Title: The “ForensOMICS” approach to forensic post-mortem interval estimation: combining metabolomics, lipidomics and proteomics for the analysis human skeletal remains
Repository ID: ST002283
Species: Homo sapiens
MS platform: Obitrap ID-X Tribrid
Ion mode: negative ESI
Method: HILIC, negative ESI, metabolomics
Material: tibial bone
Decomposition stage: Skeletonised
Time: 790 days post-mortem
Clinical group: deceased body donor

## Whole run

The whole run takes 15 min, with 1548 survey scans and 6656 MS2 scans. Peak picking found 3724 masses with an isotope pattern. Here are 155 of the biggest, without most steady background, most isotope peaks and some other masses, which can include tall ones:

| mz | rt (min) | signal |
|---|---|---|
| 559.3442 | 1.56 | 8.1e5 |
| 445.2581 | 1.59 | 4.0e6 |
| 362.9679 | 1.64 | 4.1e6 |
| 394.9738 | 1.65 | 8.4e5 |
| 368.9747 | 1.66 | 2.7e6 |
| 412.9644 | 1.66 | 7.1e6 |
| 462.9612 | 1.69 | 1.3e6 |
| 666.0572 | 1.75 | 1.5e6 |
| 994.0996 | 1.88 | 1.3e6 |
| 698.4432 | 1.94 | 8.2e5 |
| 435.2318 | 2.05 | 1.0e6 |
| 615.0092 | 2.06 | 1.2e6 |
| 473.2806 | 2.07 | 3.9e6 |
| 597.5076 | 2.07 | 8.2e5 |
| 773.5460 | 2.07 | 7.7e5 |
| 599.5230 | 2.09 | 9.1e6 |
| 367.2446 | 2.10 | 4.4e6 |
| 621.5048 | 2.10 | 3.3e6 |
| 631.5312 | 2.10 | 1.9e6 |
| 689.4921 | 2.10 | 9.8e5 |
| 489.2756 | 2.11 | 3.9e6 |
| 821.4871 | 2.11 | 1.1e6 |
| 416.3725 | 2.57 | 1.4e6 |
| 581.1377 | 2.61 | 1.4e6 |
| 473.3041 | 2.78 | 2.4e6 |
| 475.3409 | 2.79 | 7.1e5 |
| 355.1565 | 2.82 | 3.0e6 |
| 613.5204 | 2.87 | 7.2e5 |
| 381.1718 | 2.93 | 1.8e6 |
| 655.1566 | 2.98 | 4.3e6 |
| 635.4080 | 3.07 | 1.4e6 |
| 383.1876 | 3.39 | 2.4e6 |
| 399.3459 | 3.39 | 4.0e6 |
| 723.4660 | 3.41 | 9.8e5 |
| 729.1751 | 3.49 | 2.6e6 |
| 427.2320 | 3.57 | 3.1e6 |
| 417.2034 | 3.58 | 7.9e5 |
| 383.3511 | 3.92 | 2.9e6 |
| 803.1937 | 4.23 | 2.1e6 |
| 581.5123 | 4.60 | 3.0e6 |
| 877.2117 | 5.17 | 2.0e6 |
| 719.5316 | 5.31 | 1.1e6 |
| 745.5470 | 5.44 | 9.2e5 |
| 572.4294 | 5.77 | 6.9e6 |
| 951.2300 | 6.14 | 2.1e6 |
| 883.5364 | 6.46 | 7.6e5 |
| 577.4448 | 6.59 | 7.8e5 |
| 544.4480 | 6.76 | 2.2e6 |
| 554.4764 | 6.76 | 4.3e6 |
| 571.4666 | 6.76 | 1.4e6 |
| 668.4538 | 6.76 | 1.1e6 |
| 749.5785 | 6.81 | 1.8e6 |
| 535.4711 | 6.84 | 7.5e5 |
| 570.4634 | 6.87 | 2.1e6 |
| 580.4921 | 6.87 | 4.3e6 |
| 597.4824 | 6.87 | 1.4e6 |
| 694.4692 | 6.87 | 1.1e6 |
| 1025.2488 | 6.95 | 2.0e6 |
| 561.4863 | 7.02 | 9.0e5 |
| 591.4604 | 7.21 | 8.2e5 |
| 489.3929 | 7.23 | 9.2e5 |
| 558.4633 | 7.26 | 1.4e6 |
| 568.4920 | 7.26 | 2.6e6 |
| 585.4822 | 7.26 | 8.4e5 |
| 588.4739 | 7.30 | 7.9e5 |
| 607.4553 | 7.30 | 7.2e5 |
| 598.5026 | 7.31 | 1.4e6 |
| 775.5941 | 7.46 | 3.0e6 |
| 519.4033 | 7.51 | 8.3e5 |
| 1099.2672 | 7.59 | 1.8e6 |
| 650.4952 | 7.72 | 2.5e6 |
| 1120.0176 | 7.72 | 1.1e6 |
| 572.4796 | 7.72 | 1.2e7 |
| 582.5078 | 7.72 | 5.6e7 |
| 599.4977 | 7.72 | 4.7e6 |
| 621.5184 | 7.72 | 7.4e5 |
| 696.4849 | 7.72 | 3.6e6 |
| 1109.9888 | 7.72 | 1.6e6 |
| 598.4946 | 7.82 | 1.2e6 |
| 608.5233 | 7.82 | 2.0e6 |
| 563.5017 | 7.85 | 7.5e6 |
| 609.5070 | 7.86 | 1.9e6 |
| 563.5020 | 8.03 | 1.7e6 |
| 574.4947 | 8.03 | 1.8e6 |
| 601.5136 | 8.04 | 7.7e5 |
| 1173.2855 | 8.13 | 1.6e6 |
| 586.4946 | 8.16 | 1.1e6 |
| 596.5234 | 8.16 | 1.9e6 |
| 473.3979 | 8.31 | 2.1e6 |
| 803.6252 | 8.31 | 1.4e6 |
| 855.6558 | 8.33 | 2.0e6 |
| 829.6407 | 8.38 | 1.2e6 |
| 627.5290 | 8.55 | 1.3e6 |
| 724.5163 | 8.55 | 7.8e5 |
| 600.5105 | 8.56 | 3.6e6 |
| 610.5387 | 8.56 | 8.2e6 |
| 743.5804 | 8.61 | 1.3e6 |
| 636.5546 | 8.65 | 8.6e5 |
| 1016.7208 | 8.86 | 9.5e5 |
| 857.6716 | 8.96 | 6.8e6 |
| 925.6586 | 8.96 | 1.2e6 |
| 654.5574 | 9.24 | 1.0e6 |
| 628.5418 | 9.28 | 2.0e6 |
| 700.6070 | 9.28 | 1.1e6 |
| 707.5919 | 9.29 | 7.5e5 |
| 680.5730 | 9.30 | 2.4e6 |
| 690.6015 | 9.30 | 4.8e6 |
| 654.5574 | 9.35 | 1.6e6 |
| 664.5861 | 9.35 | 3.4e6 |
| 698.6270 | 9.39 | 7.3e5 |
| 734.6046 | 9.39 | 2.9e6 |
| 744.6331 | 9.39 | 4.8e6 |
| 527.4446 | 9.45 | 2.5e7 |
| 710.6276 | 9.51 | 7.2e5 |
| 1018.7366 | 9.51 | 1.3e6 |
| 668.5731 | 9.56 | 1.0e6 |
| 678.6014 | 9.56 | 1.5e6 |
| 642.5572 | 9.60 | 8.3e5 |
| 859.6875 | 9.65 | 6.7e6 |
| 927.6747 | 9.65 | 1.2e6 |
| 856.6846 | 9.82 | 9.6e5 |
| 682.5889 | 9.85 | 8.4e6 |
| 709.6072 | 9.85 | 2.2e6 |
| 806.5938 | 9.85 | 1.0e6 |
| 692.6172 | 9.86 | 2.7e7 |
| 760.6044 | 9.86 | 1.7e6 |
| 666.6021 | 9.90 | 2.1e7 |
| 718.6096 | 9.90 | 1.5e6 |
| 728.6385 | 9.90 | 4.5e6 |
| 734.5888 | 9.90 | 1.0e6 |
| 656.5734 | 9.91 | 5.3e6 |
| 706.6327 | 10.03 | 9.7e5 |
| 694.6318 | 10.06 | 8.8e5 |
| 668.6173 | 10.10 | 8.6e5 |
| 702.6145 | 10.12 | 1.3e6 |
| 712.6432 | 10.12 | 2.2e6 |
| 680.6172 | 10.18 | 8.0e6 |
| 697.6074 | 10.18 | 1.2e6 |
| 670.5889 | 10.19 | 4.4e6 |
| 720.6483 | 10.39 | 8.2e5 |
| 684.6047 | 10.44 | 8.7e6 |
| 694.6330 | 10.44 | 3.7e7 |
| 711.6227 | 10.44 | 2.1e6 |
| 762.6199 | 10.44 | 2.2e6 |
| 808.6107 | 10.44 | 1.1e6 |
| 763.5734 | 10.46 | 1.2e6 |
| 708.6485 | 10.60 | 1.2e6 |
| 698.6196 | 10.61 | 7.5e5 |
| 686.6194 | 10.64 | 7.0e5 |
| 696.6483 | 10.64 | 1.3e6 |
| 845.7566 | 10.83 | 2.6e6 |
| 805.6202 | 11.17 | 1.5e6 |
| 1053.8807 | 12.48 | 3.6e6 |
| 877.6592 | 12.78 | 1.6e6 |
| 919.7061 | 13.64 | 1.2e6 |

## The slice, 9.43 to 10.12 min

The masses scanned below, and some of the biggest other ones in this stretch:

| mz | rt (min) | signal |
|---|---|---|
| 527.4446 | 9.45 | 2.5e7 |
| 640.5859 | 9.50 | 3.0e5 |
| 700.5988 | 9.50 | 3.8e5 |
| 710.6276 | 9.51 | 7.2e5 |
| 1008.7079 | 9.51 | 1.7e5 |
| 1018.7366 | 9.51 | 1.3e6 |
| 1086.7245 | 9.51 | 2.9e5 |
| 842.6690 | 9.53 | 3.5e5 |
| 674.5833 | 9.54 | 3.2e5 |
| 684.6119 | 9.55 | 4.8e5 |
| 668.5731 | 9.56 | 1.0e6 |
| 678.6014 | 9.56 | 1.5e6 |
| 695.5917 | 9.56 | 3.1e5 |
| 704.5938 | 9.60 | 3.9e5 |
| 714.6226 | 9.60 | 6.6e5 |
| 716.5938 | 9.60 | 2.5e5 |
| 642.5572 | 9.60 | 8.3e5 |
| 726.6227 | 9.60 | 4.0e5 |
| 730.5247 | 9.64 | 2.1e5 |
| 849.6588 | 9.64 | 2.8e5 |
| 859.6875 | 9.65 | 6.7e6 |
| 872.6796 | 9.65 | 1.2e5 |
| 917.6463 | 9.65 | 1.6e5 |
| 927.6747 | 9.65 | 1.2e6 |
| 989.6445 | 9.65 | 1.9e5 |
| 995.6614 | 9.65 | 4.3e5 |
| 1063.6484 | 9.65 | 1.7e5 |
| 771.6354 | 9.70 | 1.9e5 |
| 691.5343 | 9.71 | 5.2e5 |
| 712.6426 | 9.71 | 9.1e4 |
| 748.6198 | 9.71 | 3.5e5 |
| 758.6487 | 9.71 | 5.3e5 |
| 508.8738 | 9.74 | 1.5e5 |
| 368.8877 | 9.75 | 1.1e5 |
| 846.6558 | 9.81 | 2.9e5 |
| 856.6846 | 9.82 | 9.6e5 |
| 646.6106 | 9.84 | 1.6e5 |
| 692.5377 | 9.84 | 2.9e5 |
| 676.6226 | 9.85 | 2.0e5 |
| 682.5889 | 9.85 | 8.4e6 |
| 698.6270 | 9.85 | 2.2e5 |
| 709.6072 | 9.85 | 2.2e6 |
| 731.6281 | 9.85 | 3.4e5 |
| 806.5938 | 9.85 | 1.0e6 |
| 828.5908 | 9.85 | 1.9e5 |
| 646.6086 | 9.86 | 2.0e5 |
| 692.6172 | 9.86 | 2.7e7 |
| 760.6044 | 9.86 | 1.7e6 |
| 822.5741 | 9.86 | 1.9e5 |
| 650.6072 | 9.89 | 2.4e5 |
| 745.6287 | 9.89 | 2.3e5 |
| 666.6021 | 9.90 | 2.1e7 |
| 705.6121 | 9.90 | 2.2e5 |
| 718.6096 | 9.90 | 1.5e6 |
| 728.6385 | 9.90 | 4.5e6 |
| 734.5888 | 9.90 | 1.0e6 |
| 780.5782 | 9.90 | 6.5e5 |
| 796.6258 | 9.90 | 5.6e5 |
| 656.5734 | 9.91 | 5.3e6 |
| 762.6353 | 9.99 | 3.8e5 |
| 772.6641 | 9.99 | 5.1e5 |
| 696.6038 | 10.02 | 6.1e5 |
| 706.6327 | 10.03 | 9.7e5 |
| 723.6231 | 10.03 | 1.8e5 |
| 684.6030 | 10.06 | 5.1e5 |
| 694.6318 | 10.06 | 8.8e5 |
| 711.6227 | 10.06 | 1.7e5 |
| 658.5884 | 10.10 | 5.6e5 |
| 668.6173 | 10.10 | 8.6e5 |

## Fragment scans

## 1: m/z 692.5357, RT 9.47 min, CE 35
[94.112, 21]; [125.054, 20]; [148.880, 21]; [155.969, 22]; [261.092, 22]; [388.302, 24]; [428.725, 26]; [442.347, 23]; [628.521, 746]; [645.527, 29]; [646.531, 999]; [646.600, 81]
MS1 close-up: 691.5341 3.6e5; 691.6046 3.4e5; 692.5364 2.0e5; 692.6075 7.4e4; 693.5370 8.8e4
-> Likely inorganic or metal-containing ion.

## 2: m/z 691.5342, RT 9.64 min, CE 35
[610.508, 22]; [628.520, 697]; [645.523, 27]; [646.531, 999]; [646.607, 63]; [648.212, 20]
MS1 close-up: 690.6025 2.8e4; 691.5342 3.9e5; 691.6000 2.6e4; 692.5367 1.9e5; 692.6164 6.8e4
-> Formula candidates: C37H76N2O7P-, score 0.09.

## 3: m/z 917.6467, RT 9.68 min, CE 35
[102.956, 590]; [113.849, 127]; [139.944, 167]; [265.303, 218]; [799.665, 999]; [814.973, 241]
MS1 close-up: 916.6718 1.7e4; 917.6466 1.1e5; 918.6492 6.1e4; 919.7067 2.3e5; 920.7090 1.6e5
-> Tentative composition C48H96ClN2NaO8P-. This ion alone may not settle the call.

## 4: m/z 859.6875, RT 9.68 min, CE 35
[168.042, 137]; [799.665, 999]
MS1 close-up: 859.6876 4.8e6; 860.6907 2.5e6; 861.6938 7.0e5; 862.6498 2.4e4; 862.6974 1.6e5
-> Fragment formulas: 799.665 C46H92N2O6P-, 168.042 C4H11NO4P-. Ion C48H96N2O8P-, likely [M+HCOO]- of C47H95N2O6P; structure open.

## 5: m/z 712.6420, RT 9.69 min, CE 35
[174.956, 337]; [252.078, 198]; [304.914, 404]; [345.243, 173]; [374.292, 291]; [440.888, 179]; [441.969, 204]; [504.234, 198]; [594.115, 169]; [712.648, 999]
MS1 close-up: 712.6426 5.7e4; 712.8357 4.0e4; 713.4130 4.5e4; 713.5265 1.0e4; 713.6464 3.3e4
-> Tentative composition C43H86NO6-. This scan alone may not settle the call.

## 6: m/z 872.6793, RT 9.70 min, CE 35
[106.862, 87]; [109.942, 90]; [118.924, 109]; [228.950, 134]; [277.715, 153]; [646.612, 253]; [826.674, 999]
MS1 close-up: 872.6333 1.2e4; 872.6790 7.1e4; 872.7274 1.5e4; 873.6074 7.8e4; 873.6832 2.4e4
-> Fragments: 826.674 C48H92NO9-, 646.612 C42H80NO3-. Tentative composition C49H94NO11-.

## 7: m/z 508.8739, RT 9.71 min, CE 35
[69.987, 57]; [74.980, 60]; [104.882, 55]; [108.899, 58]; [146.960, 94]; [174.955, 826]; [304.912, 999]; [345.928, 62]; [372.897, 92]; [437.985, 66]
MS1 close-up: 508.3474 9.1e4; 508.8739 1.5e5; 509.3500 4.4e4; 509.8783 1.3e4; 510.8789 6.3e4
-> Likely inorganic or metal-containing ion.

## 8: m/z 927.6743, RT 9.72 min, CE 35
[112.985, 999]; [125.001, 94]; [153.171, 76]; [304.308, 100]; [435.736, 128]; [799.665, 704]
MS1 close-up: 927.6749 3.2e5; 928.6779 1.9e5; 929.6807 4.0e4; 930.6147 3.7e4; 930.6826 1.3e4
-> Appears at about the same time as scan 4, and the two masses fit one molecule, C47H95N2O6P, as [M+HCOO]- there and [M+HCOO+HCOONa]- here. So this ion is probably C49H97N2NaO10P-.

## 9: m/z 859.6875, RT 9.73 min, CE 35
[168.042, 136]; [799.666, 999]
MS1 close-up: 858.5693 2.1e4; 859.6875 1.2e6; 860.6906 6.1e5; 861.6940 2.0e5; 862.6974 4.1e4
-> Ion C48H96N2O8P-, likely [M+HCOO]- of C47H95N2O6P; structure open.

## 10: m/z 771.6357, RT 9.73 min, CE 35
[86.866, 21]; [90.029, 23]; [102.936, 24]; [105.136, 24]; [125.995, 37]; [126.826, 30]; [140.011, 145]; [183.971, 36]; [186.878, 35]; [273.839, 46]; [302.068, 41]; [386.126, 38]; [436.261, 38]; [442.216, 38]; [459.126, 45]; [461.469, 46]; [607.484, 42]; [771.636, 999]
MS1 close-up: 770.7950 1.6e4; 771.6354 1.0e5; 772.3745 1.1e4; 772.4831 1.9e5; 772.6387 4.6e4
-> Tentative composition C44H88N2O6P-. This scan alone may not settle the call.

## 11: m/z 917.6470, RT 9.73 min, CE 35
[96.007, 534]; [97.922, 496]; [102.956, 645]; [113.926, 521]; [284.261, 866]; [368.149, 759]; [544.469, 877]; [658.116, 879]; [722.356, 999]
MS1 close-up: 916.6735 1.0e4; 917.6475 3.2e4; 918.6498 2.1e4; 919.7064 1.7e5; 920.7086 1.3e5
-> Tentative composition C48H96ClN2NaO8P-. This ion alone may not settle the call.

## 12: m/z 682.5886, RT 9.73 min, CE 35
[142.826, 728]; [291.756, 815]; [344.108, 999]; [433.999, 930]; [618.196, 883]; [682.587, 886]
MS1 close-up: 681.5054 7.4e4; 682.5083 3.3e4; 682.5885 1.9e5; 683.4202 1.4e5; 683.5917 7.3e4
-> Tentative composition C42H81ClNO3-. This ion alone may not settle the call. Much of the strong signal is not assigned to this ion.

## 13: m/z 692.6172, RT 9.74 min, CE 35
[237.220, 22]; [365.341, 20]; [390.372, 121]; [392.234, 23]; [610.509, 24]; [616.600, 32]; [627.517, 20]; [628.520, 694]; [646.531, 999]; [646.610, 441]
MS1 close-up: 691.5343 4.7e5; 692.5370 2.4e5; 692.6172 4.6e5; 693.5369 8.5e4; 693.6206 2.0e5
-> Comes out with scan 12, and the two masses fit one molecule, C42H81NO3, as [M+Cl]- there and [M+HCOO]- here. So this ion is probably C43H82NO5-.

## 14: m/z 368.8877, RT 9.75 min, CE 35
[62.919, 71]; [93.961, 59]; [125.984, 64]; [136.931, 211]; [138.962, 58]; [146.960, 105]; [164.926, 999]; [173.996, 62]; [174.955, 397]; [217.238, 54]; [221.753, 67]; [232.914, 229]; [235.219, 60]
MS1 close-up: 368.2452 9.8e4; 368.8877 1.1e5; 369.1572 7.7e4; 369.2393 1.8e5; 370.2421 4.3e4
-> Likely inorganic or metal-containing ion. The spectrum may be mixed.

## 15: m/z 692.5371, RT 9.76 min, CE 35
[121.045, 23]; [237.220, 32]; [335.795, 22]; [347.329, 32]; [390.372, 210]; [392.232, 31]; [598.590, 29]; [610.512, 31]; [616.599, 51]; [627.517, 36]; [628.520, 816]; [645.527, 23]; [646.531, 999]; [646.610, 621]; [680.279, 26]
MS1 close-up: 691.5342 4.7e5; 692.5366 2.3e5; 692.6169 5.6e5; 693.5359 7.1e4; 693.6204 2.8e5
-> Likely inorganic or metal-containing ion. This scan alone may not settle the call. The spectrum may be mixed.

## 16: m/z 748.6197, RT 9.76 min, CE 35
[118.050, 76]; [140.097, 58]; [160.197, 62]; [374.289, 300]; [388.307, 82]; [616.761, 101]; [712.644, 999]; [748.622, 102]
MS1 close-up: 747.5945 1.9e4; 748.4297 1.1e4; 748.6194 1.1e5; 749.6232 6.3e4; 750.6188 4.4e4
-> Appears at about the same time as scan 5, and the two masses fit one molecule, C43H87NO6, as [M-H]- there and [M+Cl]- here. A weak lead: Cer 43:0;O5, C43H87NO6, [M+Cl]-.

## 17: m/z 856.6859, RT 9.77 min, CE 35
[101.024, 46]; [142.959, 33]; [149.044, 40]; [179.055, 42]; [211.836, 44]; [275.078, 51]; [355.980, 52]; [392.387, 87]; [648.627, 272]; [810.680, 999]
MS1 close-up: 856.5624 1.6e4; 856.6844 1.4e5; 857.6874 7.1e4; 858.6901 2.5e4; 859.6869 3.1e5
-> Composition C49H94NO10-; not identified further. Class: Sphingolipids.

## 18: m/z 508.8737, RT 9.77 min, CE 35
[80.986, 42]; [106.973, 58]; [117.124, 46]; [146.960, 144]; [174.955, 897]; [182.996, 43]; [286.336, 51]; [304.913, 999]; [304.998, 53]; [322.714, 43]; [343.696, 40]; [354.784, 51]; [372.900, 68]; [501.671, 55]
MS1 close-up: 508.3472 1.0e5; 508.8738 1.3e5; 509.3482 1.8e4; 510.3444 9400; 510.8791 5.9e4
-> Likely inorganic or metal-containing ion.

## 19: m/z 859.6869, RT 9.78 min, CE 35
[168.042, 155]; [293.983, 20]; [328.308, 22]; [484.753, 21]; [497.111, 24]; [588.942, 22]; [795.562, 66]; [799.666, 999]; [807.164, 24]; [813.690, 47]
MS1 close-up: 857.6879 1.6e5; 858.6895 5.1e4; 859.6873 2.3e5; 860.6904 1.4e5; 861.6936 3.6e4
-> Assigned product ions: 799.666 C46H92N2O6P-, 168.042 C4H11NO4P-. [M+HCOO]- of SM 42:1;O2, C47H95N2O6P (rule-based lipid annotation).

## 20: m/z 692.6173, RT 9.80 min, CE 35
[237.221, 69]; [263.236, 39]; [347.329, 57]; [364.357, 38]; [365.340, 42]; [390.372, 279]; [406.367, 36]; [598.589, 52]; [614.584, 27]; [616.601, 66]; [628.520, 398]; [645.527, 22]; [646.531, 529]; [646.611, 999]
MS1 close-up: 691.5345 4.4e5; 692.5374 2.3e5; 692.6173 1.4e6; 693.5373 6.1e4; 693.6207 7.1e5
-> Comes out with scan 12, and together they fit one molecule, C42H81NO3, as [M+Cl]- there and [M+HCOO]- here. That would make the ion C43H82NO5-.

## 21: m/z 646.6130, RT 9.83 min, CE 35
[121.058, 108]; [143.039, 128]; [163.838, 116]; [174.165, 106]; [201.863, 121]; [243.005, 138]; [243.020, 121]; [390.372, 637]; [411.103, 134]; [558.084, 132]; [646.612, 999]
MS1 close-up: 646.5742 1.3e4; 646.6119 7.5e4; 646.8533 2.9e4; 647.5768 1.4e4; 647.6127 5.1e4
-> Appears at about the same time as scan 12, and together they fit one molecule, C42H81NO3, as [M+Cl]- there and [M-H]- here. A weak lead: Cer 42:2;O2, C42H81NO3, [M-H]-.

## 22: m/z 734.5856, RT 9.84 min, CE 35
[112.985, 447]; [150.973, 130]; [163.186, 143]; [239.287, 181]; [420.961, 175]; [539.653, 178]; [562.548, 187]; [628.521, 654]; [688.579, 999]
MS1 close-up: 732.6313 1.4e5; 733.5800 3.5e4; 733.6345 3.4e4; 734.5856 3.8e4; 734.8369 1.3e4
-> Composition C42H81NNaO7-; not identified further. This ion alone may not settle the call.

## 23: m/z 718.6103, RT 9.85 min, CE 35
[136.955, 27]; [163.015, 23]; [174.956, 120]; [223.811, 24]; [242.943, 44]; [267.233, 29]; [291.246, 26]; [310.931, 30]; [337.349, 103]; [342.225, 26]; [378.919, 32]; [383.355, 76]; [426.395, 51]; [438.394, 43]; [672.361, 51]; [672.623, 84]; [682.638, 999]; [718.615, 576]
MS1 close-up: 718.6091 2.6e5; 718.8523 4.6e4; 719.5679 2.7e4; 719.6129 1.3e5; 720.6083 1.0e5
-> Ion C42H85ClNO5-, likely [M+Cl]- of C42H85NO5; structure open. Class: Sphingolipids.

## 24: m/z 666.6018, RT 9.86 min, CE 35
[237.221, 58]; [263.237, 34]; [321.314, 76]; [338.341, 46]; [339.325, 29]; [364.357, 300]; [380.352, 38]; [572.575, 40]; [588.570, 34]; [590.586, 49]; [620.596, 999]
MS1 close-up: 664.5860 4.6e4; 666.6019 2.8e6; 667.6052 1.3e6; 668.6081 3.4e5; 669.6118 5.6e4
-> Peaks explained: 620.596 C40H78NO3-, 364.357 C24H46NO-, 321.314 C22H41O-, 237.221 C16H29O-. Composition C41H80NO5-; not identified further. Class: Sphingolipids.

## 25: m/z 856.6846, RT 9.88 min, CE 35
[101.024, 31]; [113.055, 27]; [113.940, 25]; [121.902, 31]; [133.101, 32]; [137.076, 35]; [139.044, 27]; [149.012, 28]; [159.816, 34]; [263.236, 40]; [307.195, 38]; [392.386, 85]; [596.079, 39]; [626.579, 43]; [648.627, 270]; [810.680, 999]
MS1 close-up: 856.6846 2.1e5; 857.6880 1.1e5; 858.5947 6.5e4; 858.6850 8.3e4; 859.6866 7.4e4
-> Composition C49H94NO10-; not identified further.

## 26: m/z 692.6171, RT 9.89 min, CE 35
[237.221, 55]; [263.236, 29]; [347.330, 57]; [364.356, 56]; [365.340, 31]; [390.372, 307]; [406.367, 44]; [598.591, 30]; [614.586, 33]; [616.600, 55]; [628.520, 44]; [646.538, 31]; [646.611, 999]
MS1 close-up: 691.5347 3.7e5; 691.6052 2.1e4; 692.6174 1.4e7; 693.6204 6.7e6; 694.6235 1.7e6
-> Comes out with scan 21, and together they fit one molecule, C42H81NO3, as [M-H]- there and [M+HCOO]- here. The ion is then C43H82NO5-.

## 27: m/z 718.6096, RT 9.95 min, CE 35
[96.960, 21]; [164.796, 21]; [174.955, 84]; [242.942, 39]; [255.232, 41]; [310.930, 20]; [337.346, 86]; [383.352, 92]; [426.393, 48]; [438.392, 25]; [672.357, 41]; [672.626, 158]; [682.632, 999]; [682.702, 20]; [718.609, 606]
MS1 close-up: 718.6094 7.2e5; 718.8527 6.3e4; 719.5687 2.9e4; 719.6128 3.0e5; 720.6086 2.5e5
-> Ion C42H85ClNO5-, likely [M+Cl]- of C42H85NO5; structure open. Class: Sphingolipids.

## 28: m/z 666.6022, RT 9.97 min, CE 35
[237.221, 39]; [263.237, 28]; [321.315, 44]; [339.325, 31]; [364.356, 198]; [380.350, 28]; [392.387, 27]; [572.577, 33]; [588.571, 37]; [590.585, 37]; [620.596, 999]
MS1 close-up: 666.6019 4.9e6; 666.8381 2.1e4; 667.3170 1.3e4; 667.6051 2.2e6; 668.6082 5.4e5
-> Composition C41H80NO5-; not identified further. Class: Sphingolipids.

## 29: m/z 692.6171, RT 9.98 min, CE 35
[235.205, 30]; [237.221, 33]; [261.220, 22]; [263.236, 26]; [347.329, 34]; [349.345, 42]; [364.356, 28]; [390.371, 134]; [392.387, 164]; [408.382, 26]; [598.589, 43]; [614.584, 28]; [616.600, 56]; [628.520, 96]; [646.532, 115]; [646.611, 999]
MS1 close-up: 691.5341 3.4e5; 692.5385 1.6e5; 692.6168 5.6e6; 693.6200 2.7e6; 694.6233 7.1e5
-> Comes out with scan 21, and the two masses fit one molecule, C42H81NO3, as [M-H]- there and [M+HCOO]- here. The ion is then C43H82NO5-.

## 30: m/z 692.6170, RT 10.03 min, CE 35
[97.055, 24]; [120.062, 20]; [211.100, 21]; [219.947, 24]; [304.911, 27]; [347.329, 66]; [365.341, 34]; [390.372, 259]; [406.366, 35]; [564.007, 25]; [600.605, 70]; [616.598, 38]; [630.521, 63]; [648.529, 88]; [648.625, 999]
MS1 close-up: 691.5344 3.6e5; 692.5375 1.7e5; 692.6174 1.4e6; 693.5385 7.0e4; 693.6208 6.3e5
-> This mass peaks at the same time as that of scan 21, and the two masses fit one molecule, C42H81NO3, as [M-H]- there and [M+HCOO]- here. So this ion is probably C43H82NO5-.

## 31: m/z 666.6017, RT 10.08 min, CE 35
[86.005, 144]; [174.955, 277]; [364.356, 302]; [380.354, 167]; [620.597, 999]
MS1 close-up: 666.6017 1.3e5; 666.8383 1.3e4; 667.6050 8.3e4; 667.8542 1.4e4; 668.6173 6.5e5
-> Composition C41H80NO5-; not identified further. Class: Sphingolipids.

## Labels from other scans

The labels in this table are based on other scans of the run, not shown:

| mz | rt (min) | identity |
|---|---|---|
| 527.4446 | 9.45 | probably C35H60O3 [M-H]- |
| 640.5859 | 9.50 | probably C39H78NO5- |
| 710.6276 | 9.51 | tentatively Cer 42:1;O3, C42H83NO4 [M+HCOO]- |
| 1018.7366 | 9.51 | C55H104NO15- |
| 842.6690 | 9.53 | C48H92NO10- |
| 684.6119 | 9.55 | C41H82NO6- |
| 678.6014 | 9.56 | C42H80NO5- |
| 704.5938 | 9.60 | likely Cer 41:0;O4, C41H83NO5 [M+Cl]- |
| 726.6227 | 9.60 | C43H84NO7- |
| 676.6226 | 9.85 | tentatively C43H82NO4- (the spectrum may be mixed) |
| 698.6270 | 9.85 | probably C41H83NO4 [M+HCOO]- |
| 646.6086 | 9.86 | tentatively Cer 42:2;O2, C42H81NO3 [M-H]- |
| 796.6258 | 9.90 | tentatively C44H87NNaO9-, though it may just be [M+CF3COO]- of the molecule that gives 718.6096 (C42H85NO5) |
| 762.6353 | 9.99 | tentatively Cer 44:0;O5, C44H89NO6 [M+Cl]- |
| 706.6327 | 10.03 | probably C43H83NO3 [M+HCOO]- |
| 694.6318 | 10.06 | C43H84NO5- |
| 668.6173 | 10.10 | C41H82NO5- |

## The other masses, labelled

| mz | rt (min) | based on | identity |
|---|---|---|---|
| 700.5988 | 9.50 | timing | probably [M+Cl]- of the molecule that gives 710.6276 (tentatively Cer 42:1;O3) |
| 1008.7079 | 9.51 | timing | probably [M+Cl]- of the molecule that gives 1018.7366 (C54H103NO13) |
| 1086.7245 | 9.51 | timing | probably [M+HCOO+HCOONa]- of the molecule that gives 1018.7366 (C54H103NO13) |
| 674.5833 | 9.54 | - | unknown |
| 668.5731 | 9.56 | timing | probably [M+Cl]- of the molecule that gives 678.6014 (C41H79NO3) |
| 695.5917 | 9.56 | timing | probably [M+NO3]- of the molecule that gives 678.6014 (C41H79NO3) |
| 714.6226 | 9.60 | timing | probably [M+HCOO]- of the molecule that gives 704.5938 (likely Cer 41:0;O4) |
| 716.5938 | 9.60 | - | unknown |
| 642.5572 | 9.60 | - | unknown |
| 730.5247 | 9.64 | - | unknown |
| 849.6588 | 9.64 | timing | probably [M+Cl]- of the molecule that gives 859.6875 (SM 42:1;O2) |
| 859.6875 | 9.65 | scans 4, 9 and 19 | SM 42:1;O2, C47H95N2O6P [M+HCOO]- |
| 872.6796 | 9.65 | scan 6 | tentatively C49H94NO11- |
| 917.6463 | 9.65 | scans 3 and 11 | tentatively C48H96ClN2NaO8P- |
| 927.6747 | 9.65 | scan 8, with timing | probably [M+HCOO+HCOONa]- of the molecule that gives 859.6875 (SM 42:1;O2) |
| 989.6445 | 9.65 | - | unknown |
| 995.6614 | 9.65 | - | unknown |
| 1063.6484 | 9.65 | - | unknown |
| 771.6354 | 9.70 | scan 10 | tentatively C44H88N2O6P- |
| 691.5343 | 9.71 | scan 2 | unknown |
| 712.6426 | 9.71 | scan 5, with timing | probably [M-H]- of the molecule that gives 748.6198 (tentatively Cer 43:0;O5) |
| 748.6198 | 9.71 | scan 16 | tentatively Cer 43:0;O5, C43H87NO6 [M+Cl]- |
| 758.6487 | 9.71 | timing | probably [M+HCOO]- of the molecule that gives 748.6198 (tentatively Cer 43:0;O5) |
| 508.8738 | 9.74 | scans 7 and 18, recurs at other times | probably an inorganic or metal-containing ion (perhaps background, or a peak's tail) |
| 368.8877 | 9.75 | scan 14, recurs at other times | probably an inorganic or metal-containing ion (perhaps background, or a peak's tail) |
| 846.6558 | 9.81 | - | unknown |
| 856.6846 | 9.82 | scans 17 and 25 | C49H94NO10- |
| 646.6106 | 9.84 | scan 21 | tentatively Cer 42:2;O2, C42H81NO3 [M-H]- |
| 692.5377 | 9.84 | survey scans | probably an isotope peak of 691.5343 |
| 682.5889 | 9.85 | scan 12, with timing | probably [M+Cl]- of the molecule that gives 646.6106 (tentatively Cer 42:2;O2) |
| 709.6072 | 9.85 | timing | probably [M+NO3]- of the molecule that gives 646.6106 (tentatively Cer 42:2;O2) |
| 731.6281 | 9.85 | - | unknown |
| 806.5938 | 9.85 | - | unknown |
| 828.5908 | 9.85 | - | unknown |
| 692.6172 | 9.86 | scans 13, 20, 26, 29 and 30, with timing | probably [M+HCOO]- of the molecule that gives 646.6106 (tentatively Cer 42:2;O2) |
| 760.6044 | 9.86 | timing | probably [M+CF3COO]- of the molecule that gives 646.6106 (tentatively Cer 42:2;O2) |
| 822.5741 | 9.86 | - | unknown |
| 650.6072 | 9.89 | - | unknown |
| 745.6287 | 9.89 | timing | probably [M+NO3]- of the molecule that gives 718.6096 (C42H85NO5) |
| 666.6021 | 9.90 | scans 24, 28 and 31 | C41H80NO5-, which with 656.5734 and 734.5888 fits [M+HCOO]- of C40H79NO3 |
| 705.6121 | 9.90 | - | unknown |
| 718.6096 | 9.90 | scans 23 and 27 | probably C42H85NO5 [M+Cl]- |
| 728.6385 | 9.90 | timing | probably [M+HCOO]- of the molecule that gives 718.6096 (C42H85NO5) |
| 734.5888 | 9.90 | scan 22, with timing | probably [M+HCOO+HCOONa]- of the molecule that gives 666.6021 (C40H79NO3) |
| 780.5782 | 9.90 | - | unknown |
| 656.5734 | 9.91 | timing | probably [M+Cl]- of the molecule that gives 666.6021 (C40H79NO3) |
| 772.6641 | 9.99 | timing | probably [M+HCOO]- of the molecule that gives 762.6353 (tentatively Cer 44:0;O5) |
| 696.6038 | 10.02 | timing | probably [M+Cl]- of the molecule that gives 706.6327 (C43H83NO3) |
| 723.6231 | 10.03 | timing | probably [M+NO3]- of the molecule that gives 706.6327 (C43H83NO3) |
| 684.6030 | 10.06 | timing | probably [M+Cl]- of the molecule that gives 694.6318 (C42H83NO3) |
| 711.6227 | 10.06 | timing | probably [M+NO3]- of the molecule that gives 694.6318 (C42H83NO3) |
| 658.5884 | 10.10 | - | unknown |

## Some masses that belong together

- At 9.51 min, 2 masses probably come from one molecule, tentatively Cer 42:1;O3 (C42H83NO4): 710.6276 [M+HCOO]- and 700.5988 [M+Cl]-.
- At 9.51 min, 3 masses probably come from one molecule, C54H103NO13: 1018.7366 [M+HCOO]-, 1008.7079 [M+Cl]- and 1086.7245 [M+HCOO+HCOONa]-.
- At 9.56 min, 3 masses probably come from one molecule, C41H79NO3: 678.6014 [M+HCOO]-, 668.5731 [M+Cl]- and 695.5917 [M+NO3]-.
- At 9.60 min, 2 masses probably come from one molecule, likely Cer 41:0;O4 (C41H83NO5): 704.5938 [M+Cl]- and 714.6226 [M+HCOO]-.
- At 9.65 min, 3 masses probably come from one molecule, SM 42:1;O2 (C47H95N2O6P): 859.6875 [M+HCOO]-, 849.6588 [M+Cl]- and 927.6747 [M+HCOO+HCOONa]-.
- At 9.71 min, 3 masses probably come from one molecule, tentatively Cer 43:0;O5 (C43H87NO6): 748.6198 [M+Cl]-, 712.6426 [M-H]- and 758.6487 [M+HCOO]-.
- At 9.84 min, 5 masses probably come from one molecule, tentatively Cer 42:2;O2 (C42H81NO3): 646.6106 [M-H]-, 692.6172 [M+HCOO]-, 682.5889 [M+Cl]-, 709.6072 [M+NO3]- and 760.6044 [M+CF3COO]-.
- At 9.90 min, 3 masses probably come from one molecule, C42H85NO5: 718.6096 [M+Cl]-, 728.6385 [M+HCOO]- and 745.6287 [M+NO3]-.
- At 9.90 min, 3 masses probably come from one molecule, C40H79NO3: 666.6021 [M+HCOO]-, 656.5734 [M+Cl]- and 734.5888 [M+HCOO+HCOONa]-.
- At 9.99 min, 2 masses probably come from one molecule, tentatively Cer 44:0;O5 (C44H89NO6): 762.6353 [M+Cl]- and 772.6641 [M+HCOO]-.
- At 10.03 min, 3 masses probably come from one molecule, C43H83NO3: 706.6327 [M+HCOO]-, 696.6038 [M+Cl]- and 723.6231 [M+NO3]-.
- At 10.06 min, 3 masses probably come from one molecule, C42H83NO3: 694.6318 [M+HCOO]-, 684.6030 [M+Cl]- and 711.6227 [M+NO3]-.